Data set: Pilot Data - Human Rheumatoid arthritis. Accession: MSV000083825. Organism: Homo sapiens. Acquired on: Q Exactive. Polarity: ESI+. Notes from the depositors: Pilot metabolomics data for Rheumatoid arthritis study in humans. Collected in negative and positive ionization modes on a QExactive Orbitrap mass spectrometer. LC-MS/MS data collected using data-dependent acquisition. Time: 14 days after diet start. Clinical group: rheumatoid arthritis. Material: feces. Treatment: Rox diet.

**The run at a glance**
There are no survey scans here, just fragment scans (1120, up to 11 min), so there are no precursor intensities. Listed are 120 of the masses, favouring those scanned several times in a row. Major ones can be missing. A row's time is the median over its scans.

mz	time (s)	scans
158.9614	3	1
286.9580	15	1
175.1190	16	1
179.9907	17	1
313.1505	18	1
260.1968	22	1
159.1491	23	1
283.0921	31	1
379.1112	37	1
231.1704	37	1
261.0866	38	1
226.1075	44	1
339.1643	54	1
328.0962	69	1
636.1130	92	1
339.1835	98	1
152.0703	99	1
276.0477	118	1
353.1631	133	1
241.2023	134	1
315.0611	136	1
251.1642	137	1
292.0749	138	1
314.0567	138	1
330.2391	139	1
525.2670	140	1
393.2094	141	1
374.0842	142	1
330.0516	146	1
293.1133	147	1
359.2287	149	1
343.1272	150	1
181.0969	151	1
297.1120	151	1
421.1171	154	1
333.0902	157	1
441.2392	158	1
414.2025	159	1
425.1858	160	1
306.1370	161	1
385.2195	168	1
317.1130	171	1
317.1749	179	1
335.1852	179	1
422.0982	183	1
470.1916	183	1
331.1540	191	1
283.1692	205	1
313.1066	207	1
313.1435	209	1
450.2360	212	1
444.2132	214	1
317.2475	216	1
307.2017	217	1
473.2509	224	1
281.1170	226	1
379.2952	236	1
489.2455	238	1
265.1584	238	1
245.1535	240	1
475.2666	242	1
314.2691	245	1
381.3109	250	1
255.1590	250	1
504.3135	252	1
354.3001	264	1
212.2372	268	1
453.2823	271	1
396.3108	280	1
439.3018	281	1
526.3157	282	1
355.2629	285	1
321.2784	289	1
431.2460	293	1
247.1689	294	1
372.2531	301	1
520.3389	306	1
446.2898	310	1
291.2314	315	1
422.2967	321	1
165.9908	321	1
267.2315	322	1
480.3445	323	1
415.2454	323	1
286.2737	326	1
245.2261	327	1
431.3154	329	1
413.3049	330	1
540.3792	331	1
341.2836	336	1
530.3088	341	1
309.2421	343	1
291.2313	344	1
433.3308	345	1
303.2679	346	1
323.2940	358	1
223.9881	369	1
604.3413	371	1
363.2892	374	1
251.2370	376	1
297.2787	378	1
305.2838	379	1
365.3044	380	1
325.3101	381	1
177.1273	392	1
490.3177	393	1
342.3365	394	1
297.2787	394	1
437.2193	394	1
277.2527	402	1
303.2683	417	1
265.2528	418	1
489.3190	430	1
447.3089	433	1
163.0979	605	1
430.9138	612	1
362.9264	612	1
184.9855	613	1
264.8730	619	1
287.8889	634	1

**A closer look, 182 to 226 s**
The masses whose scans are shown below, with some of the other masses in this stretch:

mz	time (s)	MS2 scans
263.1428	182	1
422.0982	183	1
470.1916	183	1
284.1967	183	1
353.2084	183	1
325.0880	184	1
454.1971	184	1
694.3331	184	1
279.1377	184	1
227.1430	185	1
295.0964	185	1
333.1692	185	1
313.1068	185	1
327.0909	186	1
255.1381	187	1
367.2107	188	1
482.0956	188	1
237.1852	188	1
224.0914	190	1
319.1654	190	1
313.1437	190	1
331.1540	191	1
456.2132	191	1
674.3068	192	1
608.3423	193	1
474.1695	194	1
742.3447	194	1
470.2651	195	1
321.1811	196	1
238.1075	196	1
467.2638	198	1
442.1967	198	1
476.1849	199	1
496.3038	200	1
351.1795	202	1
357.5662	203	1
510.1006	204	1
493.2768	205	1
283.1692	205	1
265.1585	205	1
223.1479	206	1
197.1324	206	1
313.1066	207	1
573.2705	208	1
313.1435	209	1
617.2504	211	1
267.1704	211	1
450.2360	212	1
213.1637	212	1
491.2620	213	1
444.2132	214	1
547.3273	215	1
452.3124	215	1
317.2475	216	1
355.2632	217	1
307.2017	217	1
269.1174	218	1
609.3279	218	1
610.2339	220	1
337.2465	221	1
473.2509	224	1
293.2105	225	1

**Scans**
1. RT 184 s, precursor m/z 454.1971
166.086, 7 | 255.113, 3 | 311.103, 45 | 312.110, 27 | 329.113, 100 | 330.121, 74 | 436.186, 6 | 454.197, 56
Formula C24H27N3O6 ([M+H]+), rings plus double bonds: 13. No structure assigned.
Fragment ions: m/z 166.086 C9H12NO2+; m/z 311.103 C17H15N2O4+; m/z 312.110 C17H16N2O4+•; m/z 329.113 C17H17N2O5+; m/z 330.121 C17H18N2O5+•; m/z 436.186 C24H26N3O5+; m/z 454.197 C24H28N3O6+ precursor

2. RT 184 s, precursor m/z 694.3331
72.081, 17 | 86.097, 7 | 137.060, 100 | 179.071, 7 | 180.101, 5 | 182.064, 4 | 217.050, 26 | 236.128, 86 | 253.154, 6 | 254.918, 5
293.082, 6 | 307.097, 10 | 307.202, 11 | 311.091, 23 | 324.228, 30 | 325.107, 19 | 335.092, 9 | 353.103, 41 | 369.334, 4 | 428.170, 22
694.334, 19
Low-mass fragments fit 86.097 C5H12N+, 72.081 C4H10N+.

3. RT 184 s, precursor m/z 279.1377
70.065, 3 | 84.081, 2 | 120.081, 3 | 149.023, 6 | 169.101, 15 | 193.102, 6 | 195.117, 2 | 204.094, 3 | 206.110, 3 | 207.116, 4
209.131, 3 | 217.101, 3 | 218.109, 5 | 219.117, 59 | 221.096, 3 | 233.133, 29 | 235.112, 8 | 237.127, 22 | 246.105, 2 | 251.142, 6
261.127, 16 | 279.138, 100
Ion formula C19H19O2+; adduct and structure open. Possibly formed in the source. (p = 0.97).
Fragment ions: m/z 169.101 C13H13+; m/z 193.102 C15H13+; m/z 207.116 C16H15+; m/z 217.101 C17H13+; m/z 219.117 C17H15+; m/z 221.096 C16H13O+; m/z 233.133 C18H17+; m/z 235.112 C17H15O+; m/z 237.127 C17H17O+; m/z 261.127 C19H17O+; m/z 279.138 C19H19O2+ precursor

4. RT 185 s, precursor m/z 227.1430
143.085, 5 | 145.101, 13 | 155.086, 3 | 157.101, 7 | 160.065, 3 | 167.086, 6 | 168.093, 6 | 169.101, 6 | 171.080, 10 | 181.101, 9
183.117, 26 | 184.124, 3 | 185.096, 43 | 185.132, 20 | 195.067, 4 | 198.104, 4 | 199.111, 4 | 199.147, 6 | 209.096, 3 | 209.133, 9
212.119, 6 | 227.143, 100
Ion formula C16H19O+; adduct and structure open. (p = 1.00).
Fragment ions: m/z 143.085 C11H11+; m/z 145.101 C11H13+; m/z 155.086 C12H11+; m/z 157.101 C12H13+; m/z 167.086 C13H11+; m/z 168.093 C13H12+•; m/z 169.101 C13H13+; m/z 171.080 C12H11O+; m/z 181.101 C14H13+; m/z 183.117 C14H15+; m/z 185.096 C13H13O+; m/z 185.132 C14H17+; m/z 199.111 C14H15O+; m/z 199.147 C15H19+; m/z 209.133 C16H17+; m/z 212.119 C15H16O+•; m/z 227.143 C16H19O+ precursor

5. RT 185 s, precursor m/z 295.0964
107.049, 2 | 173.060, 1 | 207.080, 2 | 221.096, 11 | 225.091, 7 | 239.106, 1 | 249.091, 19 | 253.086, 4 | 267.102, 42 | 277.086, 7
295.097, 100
Ion formula C18H15O4+; adduct and structure open. (p = 1.00).
Fragment ions: m/z 107.049 C7H7O+; m/z 221.096 C16H13O+; m/z 225.091 C15H13O2+; m/z 249.091 C17H13O2+; m/z 253.086 C16H13O3+; m/z 267.102 C17H15O3+; m/z 277.086 C18H13O3+; m/z 295.097 C18H15O4+ precursor

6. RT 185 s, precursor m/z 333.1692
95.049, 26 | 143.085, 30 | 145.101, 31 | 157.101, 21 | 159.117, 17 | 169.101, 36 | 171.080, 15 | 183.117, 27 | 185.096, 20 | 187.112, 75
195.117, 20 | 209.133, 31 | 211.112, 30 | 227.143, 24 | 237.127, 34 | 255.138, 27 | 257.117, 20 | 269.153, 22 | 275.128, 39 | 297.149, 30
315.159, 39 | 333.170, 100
Ion formula C19H25O5+; adduct and structure open. (p = 0.99).
Fragment ions: m/z 95.049 C6H7O+; m/z 143.085 C11H11+; m/z 145.101 C11H13+; m/z 157.101 C12H13+; m/z 159.117 C12H15+; m/z 169.101 C13H13+; m/z 171.080 C12H11O+; m/z 183.117 C14H15+; m/z 185.096 C13H13O+; m/z 187.112 C13H15O+; m/z 195.117 C15H15+; m/z 209.133 C16H17+; m/z 211.112 C15H15O+; m/z 227.143 C16H19O+; m/z 237.127 C17H17O+; m/z 255.138 C17H19O2+; m/z 257.117 C16H17O3+; m/z 269.153 C18H21O2+; m/z 275.128 C16H19O4+; m/z 297.149 C19H21O3+; m/z 315.159 C19H23O4+; m/z 333.170 C19H25O5+ precursor

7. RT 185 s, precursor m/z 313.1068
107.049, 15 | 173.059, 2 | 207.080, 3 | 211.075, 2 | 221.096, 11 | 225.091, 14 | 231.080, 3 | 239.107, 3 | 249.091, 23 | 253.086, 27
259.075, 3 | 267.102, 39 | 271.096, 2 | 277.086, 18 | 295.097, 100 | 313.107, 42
Likely formula C18H16O5 ([M+H]+, ion C18H17O5+). (p = 0.89).
Fragment ions: m/z 107.049 C7H7O+; m/z 221.096 C16H13O+; m/z 225.091 C15H13O2+; m/z 249.091 C17H13O2+; m/z 253.086 C16H13O3+; m/z 267.102 C17H15O3+; m/z 277.086 C18H13O3+; m/z 295.097 C18H15O4+; m/z 313.107 C18H17O5+ precursor

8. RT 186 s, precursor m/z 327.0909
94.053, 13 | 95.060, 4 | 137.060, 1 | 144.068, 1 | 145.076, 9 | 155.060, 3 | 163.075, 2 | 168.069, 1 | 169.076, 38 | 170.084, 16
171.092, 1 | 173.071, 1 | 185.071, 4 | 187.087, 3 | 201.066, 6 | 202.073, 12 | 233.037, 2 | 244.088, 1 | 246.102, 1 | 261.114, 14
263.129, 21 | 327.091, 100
Likely formula C16H14N4O2S ([M+H]+, ion C16H15N4O2S+). (p = 0.94).
Fragment ions: m/z 94.053 C5H6N2+•; m/z 95.060 C5H7N2+; m/z 145.076 C9H9N2+; m/z 163.075 C10H11O2+; m/z 170.084 C11H10N2+•; m/z 185.071 C11H9N2O+; m/z 187.087 C11H11N2O+; m/z 201.066 C11H9N2O2+; m/z 202.073 C11H10N2O2+•; m/z 233.037 C11H9N2O2S+; m/z 261.114 C16H13N4+; m/z 263.129 C16H15N4+; m/z 327.091 C16H15N4O2S+ precursor

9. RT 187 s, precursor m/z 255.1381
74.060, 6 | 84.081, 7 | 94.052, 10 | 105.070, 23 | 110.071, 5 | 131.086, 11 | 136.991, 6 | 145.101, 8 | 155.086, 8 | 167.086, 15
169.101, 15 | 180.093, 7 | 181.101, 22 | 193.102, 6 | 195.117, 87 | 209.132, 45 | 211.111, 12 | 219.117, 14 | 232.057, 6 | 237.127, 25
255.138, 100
Ion formula C17H19O2+; adduct and structure open. Possibly formed in the source. (p = 1.00).
Fragment ions: m/z 105.070 C8H9+; m/z 131.086 C10H11+; m/z 145.101 C11H13+; m/z 155.086 C12H11+; m/z 167.086 C13H11+; m/z 169.101 C13H13+; m/z 181.101 C14H13+; m/z 193.102 C15H13+; m/z 195.117 C15H15+; m/z 209.132 C16H17+; m/z 211.111 C15H15O+; m/z 219.117 C17H15+; m/z 237.127 C17H17O+; m/z 255.138 C17H19O2+ precursor

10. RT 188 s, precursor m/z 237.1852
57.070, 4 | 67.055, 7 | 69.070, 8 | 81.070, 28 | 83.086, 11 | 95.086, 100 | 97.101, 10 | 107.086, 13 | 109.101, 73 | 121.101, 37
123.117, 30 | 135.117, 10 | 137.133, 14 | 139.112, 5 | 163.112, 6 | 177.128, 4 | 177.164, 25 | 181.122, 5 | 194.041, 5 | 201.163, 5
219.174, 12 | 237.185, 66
Ion formula C15H25O2+; adduct and structure open. (p = 1.00).
Fragment ions: m/z 57.070 C4H9+; m/z 67.055 C5H7+; m/z 69.070 C5H9+; m/z 81.070 C6H9+; m/z 83.086 C6H11+; m/z 95.086 C7H11+; m/z 97.101 C7H13+; m/z 107.086 C8H11+; m/z 109.101 C8H13+; m/z 121.101 C9H13+; m/z 123.117 C9H15+; m/z 135.117 C10H15+; m/z 137.133 C10H17+; m/z 139.112 C9H15O+; m/z 163.112 C11H15O+; m/z 177.128 C12H17O+; m/z 177.164 C13H21+; m/z 181.122 C11H17O2+; m/z 219.174 C15H23O+; m/z 237.185 C15H25O2+ precursor

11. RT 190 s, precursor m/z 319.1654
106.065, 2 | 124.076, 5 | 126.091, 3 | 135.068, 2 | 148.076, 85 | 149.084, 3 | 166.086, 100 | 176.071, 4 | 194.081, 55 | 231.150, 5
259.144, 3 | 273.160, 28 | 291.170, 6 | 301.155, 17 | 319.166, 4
Likely formula C17H22N2O4 ([M+H]+, ion C17H23N2O4+). (p = 0.95).
Fragment ions: m/z 124.076 C7H10NO+; m/z 148.076 C9H10NO+; m/z 166.086 C9H12NO2+; m/z 194.081 C10H12NO3+; m/z 231.150 C14H19N2O+; m/z 273.160 C16H21N2O2+; m/z 291.170 C16H23N2O3+; m/z 301.155 C17H21N2O3+; m/z 319.166 C17H23N2O4+ precursor

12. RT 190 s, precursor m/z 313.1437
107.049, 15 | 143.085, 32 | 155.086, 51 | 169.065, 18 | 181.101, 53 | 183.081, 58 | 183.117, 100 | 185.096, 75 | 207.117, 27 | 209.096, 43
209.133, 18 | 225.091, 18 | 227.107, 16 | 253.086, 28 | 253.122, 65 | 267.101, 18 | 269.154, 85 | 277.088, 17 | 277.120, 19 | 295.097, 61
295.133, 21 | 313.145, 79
Ion formula C19H21O4+; adduct and structure open. (p = 0.99).
Fragment ions: m/z 107.049 C7H7O+; m/z 143.085 C11H11+; m/z 155.086 C12H11+; m/z 169.065 C12H9O+; m/z 181.101 C14H13+; m/z 183.081 C13H11O+; m/z 183.117 C14H15+; m/z 185.096 C13H13O+; m/z 207.117 C16H15+; m/z 209.096 C15H13O+; m/z 209.133 C16H17+; m/z 225.091 C15H13O2+; m/z 227.107 C15H15O2+; m/z 253.086 C16H13O3+; m/z 253.122 C17H17O2+; m/z 267.101 C17H15O3+; m/z 269.154 C18H21O2+; m/z 295.133 C19H19O3+; m/z 313.145 C19H21O4+ precursor

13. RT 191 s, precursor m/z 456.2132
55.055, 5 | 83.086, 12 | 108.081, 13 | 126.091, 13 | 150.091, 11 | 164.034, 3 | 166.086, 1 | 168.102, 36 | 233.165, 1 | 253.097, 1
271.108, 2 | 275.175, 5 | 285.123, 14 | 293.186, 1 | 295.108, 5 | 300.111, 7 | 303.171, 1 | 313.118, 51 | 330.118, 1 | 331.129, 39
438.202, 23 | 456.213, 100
Likely formula C24H29N3O6 ([M+H]+, ion C24H30N3O6+). (p = 0.89).
Fragment ions: m/z 55.055 C4H7+; m/z 83.086 C6H11+; m/z 108.081 C7H10N+; m/z 126.091 C7H12NO+; m/z 150.091 C9H12NO+; m/z 164.034 C8H6NO3+; m/z 168.102 C9H14NO2+; m/z 275.175 C16H23N2O2+; m/z 285.123 C16H17N2O3+; m/z 295.108 C17H15N2O3+; m/z 300.111 C16H16N2O4+•; m/z 313.118 C17H17N2O4+; m/z 331.129 C17H19N2O5+; m/z 438.202 C24H28N3O5+; m/z 456.213 C24H30N3O6+ precursor

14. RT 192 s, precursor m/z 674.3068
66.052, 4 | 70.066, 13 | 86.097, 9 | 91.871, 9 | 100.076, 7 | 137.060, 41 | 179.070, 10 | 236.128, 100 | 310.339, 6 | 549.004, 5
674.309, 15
Formula candidates: C24H52NO20+ 0.32. Low-mass fragments fit 137.060 C8H9O2+, 100.076 C5H10NO+, 86.097 C5H12N+, 70.066 C4H8N+.

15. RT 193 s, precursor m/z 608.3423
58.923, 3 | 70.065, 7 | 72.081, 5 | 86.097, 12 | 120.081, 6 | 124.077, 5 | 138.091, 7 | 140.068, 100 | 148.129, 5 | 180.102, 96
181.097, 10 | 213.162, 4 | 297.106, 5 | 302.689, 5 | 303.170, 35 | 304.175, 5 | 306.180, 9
Low-mass fragments fit 138.091 C8H12NO+, 120.081 C8H10N+, 86.097 C5H12N+, 70.065 C4H8N+.

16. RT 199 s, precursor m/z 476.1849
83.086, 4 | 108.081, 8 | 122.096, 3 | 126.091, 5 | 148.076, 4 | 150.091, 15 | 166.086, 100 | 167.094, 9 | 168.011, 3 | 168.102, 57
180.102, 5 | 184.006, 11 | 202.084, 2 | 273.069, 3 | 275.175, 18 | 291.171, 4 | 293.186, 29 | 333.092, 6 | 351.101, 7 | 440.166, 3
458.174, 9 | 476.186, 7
Tentative composition C23H30N3O6S+. (p = 0.69).
Fragment ions: m/z 108.081 C7H10N+; m/z 126.091 C7H12NO+; m/z 150.091 C9H12NO+; m/z 166.086 C9H12NO2+; m/z 168.102 C9H14NO2+; m/z 180.102 C10H14NO2+; m/z 184.006 C7H6NO3S+; m/z 275.175 C16H23N2O2+; m/z 293.186 C16H25N2O3+; m/z 351.101 C16H19N2O5S+; m/z 458.174 C23H28N3O5S+; m/z 476.186 C23H30N3O6S+ precursor

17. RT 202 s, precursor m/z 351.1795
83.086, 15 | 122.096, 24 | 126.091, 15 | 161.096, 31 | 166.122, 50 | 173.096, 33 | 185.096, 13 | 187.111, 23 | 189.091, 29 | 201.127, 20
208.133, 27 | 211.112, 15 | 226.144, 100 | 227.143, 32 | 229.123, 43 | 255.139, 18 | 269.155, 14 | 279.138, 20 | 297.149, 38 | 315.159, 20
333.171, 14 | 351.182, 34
Mass differences fit 2 H2O to 315.159, 3 H2O to 297.149. Low-mass fragments fit 166.122 C10H16NO+, 126.091 C7H12NO+, 122.096 C8H12N+, 83.086 C6H11+.

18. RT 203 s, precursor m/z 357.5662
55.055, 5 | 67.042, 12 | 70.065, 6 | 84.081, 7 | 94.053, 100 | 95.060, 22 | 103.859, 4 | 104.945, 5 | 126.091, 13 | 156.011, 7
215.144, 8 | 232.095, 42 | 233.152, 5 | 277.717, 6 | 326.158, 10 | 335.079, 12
Low-mass fragments fit 126.091 C7H12NO+, 95.060 C5H7N2+, 84.081 C5H10N+, 70.065 C4H8N+, 55.055 C4H7+.

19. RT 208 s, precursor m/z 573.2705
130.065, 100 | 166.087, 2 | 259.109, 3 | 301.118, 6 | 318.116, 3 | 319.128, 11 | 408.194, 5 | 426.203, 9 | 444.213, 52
Tentative composition C32H37N4O6+. (p = 0.61).
Fragment ions: m/z 130.065 C9H8N+; m/z 301.118 C16H17N2O4+; m/z 319.128 C16H19N2O5+; m/z 426.203 C23H28N3O5+; m/z 444.213 C23H30N3O6+

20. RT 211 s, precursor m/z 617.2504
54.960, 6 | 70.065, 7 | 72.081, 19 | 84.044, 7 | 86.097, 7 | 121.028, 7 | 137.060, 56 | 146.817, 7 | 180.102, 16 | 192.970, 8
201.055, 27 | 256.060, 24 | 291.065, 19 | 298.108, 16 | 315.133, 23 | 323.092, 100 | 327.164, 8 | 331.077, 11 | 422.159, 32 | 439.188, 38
Low-mass fragments fit 86.097 C5H12N+, 84.044 C4H6NO+, 72.081 C4H10N+, 70.065 C4H8N+.

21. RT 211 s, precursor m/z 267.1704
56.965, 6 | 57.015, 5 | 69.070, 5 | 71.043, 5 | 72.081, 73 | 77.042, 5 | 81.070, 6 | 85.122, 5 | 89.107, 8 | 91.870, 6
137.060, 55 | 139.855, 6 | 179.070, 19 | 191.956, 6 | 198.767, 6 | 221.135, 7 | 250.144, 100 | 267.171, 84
Likely COc1cc(CCC(=O)NCCCCN)ccc1O (C14H22N2O3, [M+H]+). (p = 0.75). Likely class: Phenols.
Ranked candidates for C14H22N2O3 [M+H]+: COc1cc(CCC(=O)NCCCCN)ccc1O 0.75; none of these 0.25
Fragment ions: m/z 69.070 C5H9+; m/z 72.081 C4H10N+; m/z 81.070 C6H9+; m/z 89.107 C4H13N2+; m/z 137.060 C8H9O2+; m/z 179.070 C10H11O3+; m/z 250.144 C14H20NO3+; m/z 267.171 C14H23N2O3+ precursor

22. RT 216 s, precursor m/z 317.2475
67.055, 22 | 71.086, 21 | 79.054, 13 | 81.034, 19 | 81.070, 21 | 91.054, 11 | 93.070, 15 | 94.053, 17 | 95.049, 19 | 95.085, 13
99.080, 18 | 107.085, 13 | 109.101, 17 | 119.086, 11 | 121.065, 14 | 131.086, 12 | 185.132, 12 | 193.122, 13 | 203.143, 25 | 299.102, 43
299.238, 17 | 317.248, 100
Ion formula C21H33O2+; adduct and structure open. (p = 0.96).
Fragment ions: m/z 67.055 C5H7+; m/z 71.086 C5H11+; m/z 79.054 C6H7+; m/z 81.034 C5H5O+; m/z 81.070 C6H9+; m/z 91.054 C7H7+; m/z 93.070 C7H9+; m/z 95.049 C6H7O+; m/z 95.085 C7H11+; m/z 99.080 C6H11O+; m/z 107.085 C8H11+; m/z 109.101 C8H13+; m/z 119.086 C9H11+; m/z 121.065 C8H9O+; m/z 131.086 C10H11+; m/z 185.132 C14H17+; m/z 193.122 C12H17O2+; m/z 203.143 C14H19O+; m/z 299.238 C21H31O+; m/z 317.248 C21H33O2+ precursor

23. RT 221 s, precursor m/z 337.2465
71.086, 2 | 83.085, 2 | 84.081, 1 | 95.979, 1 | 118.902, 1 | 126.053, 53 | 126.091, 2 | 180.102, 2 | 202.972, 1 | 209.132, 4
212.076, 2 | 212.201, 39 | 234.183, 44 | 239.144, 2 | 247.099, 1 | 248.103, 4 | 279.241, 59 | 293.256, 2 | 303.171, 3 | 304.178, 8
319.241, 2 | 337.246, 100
Likely 2-[3-(decanoylamino)propyl-dimethylazaniumyl]acetate, CCCCCCCCCC(=O)NCCC[N+](C)(C)CC(=O)[O-] (C17H34N2O3, [M+Na]+). (p = 0.71).
Ranked candidates for C17H34N2O3 [M+Na]+: 2-[3-(decanoylamino)propyl-dimethylazaniumyl]acetate, CCCCCCCCCC(=O)NCCC[N+](C)(C)CC(=O)[O-] 0.71; none of these 0.29
Fragment ions: m/z 126.053 C4H9NNaO2+; m/z 212.201 C13H26NO+; m/z 234.183 C13H25NNaO+; m/z 279.241 C15H32N2NaO+; m/z 337.246 C17H34N2NaO3+ precursor

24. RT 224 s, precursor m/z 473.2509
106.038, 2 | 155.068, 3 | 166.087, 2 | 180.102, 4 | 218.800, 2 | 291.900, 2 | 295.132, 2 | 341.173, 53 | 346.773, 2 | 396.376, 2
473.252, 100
Tentative composition C25H38NaO7+. (p = 0.79).
Ranked candidates for C25H38O7 [M+Na]+: CCC(C)(CO)C(=O)OC1CC(CO)C=C2C=CC(C)C(CCC3CC(O)CC(=O)O3)C21 (in silico) 0.04; CC1C=C2C=C(O)C(C)C(CCC3CC(O)CC(=O)O3)C2C(OC(=O)C(C)(C)C(C)O)C1 0.03; CCC(C)(CO)C(=O)OC1CC(C)C2OC23C=CC(C)C(CCC2CC(O)CC(=O)O2)C13 (in silico) 0.03; none of these 0.90
Fragment ions: m/z 155.068 C6H12NaO3+; m/z 341.173 C19H26NaO4+; m/z 473.252 C25H38NaO7+ precursor

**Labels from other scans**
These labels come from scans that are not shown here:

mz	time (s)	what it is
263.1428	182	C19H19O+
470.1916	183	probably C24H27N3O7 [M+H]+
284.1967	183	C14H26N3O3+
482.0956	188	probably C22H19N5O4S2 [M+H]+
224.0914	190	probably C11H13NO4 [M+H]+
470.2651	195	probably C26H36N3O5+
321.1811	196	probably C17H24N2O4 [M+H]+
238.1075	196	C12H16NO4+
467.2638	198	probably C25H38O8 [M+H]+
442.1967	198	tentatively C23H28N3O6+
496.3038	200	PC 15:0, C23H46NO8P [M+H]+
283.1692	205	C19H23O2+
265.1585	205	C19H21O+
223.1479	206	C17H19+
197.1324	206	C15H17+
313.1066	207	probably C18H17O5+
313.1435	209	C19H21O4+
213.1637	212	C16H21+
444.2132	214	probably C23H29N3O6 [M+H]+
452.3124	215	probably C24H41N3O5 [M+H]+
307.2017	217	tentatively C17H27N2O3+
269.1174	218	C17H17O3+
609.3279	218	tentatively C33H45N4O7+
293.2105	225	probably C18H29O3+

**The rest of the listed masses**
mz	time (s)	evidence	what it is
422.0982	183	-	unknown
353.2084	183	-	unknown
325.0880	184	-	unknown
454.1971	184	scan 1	probably C24H27N3O6 [M+H]+
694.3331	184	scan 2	unknown
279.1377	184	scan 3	C19H19O2+
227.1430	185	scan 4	C16H19O+
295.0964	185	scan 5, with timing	probably [M+H-H2O]+ of the molecule that gives 313.1068 (C18H16O5)
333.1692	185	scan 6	C19H25O5+
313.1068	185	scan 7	probably C18H16O5 [M+H]+
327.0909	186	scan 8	probably C16H14N4O2S [M+H]+
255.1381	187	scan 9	C17H19O2+
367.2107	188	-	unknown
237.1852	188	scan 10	C15H25O2+
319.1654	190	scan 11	probably C17H22N2O4 [M+H]+
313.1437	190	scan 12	C19H21O4+
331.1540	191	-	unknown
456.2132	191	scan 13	probably C24H29N3O6 [M+H]+
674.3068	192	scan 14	unknown
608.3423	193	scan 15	unknown
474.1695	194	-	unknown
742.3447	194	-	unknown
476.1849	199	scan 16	tentatively C23H30N3O6S+
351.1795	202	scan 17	unknown
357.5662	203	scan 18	unknown
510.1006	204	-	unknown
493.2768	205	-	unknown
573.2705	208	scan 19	tentatively C32H37N4O6+
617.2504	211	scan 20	unknown
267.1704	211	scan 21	likely COc1cc(CCC(=O)NCCCCN)ccc1O, C14H22N2O3 [M+H]+
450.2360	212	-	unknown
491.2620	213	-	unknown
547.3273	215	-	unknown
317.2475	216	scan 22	C21H33O2+
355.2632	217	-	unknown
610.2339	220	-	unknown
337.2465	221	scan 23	likely 2-[3-(decanoylamino)propyl-dimethylazaniumyl]acetate, C17H34N2O3 [M+Na]+, usually a lab contaminant
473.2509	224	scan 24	tentatively C25H38NaO7+

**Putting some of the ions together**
- At 185 s, 2 masses probably come from one molecule, C18H16O5: 313.1068 [M+H]+ and 295.0964 [M+H-H2O]+.